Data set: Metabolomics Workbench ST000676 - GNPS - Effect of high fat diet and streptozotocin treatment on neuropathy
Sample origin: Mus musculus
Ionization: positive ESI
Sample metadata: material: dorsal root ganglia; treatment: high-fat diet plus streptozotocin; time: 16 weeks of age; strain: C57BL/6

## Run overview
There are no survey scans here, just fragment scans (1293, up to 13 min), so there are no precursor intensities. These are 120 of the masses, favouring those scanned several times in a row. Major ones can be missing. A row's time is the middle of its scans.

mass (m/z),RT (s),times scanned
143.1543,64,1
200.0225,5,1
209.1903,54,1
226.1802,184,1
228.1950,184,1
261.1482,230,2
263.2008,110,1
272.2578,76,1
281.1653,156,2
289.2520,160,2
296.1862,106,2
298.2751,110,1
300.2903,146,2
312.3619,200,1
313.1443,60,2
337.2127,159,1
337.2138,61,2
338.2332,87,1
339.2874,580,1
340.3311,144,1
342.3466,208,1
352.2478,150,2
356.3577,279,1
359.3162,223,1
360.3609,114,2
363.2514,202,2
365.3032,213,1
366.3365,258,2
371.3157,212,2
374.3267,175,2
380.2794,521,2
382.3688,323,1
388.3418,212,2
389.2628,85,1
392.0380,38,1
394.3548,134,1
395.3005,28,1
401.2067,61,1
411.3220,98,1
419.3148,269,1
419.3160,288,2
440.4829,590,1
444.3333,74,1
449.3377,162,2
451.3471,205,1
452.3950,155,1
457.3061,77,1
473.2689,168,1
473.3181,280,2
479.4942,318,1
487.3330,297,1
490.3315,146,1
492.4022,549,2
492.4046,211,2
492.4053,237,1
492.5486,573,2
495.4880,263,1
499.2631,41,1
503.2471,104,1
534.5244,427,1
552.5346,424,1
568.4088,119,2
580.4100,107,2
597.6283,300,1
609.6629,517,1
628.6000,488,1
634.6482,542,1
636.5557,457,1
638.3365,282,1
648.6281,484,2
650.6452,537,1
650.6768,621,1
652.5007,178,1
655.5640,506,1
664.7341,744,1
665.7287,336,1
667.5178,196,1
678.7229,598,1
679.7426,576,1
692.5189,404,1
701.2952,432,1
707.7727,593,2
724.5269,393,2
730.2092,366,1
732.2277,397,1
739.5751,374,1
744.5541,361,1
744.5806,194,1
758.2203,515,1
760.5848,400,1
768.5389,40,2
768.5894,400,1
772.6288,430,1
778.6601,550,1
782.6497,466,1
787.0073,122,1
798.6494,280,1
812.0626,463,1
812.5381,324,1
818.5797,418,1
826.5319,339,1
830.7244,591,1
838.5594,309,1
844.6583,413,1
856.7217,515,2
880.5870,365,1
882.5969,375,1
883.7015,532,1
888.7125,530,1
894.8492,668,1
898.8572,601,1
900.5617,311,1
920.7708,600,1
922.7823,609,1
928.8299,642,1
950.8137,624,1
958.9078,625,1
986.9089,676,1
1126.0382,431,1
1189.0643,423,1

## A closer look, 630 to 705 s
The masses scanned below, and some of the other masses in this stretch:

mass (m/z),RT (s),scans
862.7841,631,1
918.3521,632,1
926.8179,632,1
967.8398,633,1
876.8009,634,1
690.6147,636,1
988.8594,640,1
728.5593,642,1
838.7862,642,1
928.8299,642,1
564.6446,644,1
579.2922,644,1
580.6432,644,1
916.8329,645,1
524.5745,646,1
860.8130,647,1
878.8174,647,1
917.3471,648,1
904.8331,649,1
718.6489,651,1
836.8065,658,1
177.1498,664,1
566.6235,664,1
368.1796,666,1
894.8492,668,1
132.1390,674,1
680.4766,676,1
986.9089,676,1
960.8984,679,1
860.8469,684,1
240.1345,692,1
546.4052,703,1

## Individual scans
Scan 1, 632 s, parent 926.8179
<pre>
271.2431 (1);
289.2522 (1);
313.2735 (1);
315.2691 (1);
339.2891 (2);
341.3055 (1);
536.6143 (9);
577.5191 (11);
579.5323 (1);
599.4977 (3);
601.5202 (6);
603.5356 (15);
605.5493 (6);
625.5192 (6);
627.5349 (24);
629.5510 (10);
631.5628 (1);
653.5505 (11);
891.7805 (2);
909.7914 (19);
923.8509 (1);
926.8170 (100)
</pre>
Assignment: Composition C59H108NO6+; not identified further. Class: Glycerolipids.
Assigned peaks:
  m/z 315.2691 C22H35O+
  m/z 339.2891 C21H39O3+
  m/z 536.6143 C37H78N+
  m/z 577.5191 C37H69O4+
  m/z 579.5323 C37H71O4+
  m/z 601.5202 C39H69O4+
  m/z 603.5356 C39H71O4+
  m/z 605.5493 C39H73O4+
  m/z 625.5192 C41H69O4+
  m/z 627.5349 C41H71O4+
  m/z 629.5510 C41H73O4+
  m/z 653.5505 C43H73O4+
  m/z 891.7805 C59H103O5+ (loss of H2O + NH3)
  m/z 909.7914 C59H105O6+ (loss of NH3)
  m/z 926.8170 C59H108NO6+ (precursor)

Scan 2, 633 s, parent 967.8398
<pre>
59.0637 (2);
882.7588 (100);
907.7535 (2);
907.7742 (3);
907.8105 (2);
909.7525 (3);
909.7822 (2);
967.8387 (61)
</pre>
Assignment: Tentative composition C61H111N2O6+. Another ion of the same compound would help confirm this.

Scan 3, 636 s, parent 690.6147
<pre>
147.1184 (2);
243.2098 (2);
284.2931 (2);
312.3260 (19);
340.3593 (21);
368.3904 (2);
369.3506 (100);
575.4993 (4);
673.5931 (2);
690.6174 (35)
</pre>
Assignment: Composition C47H80NO2+; not identified further. Class: Steroids and steroid derivatives.
Assigned peaks:
  m/z 312.3260 C20H42NO+
  m/z 340.3593 C22H46NO+
  m/z 369.3506 C27H45+
  m/z 690.6174 C47H80NO2+ (precursor)

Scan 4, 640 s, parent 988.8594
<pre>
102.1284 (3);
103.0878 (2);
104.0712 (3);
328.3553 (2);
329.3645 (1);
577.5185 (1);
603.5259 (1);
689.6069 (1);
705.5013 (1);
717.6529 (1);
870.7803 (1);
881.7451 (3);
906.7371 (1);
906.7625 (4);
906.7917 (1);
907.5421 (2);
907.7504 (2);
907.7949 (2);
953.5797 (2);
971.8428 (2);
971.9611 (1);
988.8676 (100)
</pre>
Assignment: Low-mass fragments fit 104.0712 C4H10NO2+, 102.1284 C6H16N+.

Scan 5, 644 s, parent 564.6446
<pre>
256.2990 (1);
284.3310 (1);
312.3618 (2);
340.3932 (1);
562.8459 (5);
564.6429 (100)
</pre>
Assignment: Tentative composition C39H82N+.

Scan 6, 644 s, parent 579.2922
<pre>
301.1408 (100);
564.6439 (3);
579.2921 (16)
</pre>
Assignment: Composition C32H44NaO8+; not identified further. This scan alone may not settle the call.
Assigned peaks:
  m/z 301.1408 C16H22NaO4+
  m/z 579.2921 C32H44NaO8+ (precursor)

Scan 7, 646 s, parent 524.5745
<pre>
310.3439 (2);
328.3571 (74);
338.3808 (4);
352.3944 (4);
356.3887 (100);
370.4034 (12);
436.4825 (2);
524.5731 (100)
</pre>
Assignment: Candidate ion formulas, none certain: C35H74NO+ 0.70. Under C35H74NO+: fragment formulas: 370.4034 C24H52NO+, 356.3887 C23H50NO+, 352.3944 C24H50N+, 328.3571 C21H46NO+.

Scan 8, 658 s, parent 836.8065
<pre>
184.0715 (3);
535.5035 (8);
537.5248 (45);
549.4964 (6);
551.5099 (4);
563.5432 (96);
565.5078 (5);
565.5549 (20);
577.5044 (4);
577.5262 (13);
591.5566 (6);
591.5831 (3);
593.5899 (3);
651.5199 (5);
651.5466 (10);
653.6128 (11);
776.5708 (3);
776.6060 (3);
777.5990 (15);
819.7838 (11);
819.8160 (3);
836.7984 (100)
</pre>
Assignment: Tentative composition C53H106NO5+.
Assigned peaks:
  m/z 537.5248 C35H69O3+
  m/z 563.5432 C37H71O3+
  m/z 565.5549 C37H73O3+
  m/z 819.7838 C53H103O5+ (loss of NH3)
  m/z 836.7984 C53H106NO5+ (precursor)

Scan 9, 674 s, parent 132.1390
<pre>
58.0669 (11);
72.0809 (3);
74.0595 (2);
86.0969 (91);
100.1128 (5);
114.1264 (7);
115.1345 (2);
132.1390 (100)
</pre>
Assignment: Tentative composition C7H18NO+. This scan alone may not settle the call.
Assigned peaks:
  m/z 86.0969 C5H12N+ (loss of C2H6O)
  m/z 100.1128 C6H14N+ (loss of CH4O)
  m/z 132.1390 C7H18NO+ (precursor)

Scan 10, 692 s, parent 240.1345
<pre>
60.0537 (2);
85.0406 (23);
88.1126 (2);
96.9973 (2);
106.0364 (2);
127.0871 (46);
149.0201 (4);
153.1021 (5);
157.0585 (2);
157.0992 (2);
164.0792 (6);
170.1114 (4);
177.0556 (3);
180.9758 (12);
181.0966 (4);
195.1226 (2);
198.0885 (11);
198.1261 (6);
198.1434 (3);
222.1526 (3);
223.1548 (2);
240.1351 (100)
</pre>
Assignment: Neutral losses: C3H6 to 198.0885. Low-mass fragments fit 127.0871 C6H11N2O+.

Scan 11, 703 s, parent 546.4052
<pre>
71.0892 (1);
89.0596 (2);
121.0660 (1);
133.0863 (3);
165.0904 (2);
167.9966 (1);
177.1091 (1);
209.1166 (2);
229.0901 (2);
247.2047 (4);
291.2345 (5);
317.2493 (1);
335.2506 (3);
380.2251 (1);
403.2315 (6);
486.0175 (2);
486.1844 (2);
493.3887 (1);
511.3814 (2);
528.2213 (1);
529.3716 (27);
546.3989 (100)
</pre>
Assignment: Low-mass fragments fit 133.0863 C6H13O3+, 89.0596 C4H9O2+.

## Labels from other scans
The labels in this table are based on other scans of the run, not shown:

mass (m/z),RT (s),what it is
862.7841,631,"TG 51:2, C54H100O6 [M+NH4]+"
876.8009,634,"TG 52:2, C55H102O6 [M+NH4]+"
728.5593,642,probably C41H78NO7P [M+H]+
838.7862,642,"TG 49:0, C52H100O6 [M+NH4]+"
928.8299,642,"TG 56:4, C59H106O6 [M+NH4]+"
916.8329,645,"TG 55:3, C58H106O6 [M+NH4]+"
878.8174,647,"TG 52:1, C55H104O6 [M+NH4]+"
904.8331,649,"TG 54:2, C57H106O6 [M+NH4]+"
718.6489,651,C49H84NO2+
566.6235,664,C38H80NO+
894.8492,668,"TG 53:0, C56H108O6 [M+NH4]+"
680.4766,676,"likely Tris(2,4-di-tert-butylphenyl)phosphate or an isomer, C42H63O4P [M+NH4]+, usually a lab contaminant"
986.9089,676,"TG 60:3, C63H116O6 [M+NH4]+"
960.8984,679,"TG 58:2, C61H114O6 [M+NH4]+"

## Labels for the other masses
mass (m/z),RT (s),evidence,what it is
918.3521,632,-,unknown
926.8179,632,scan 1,C59H108NO6+
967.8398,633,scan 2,tentatively C61H111N2O6+
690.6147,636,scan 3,C47H80NO2+
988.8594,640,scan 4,unknown
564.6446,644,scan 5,tentatively C39H82N+
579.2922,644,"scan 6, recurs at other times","probably C32H44NaO8+ (perhaps background, or a peak's tail)"
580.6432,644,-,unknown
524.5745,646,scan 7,unknown
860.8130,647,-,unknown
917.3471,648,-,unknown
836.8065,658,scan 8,tentatively C53H106NO5+
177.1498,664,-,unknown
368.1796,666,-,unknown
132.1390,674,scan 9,tentatively C7H18NO+
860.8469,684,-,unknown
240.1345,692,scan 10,unknown
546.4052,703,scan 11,unknown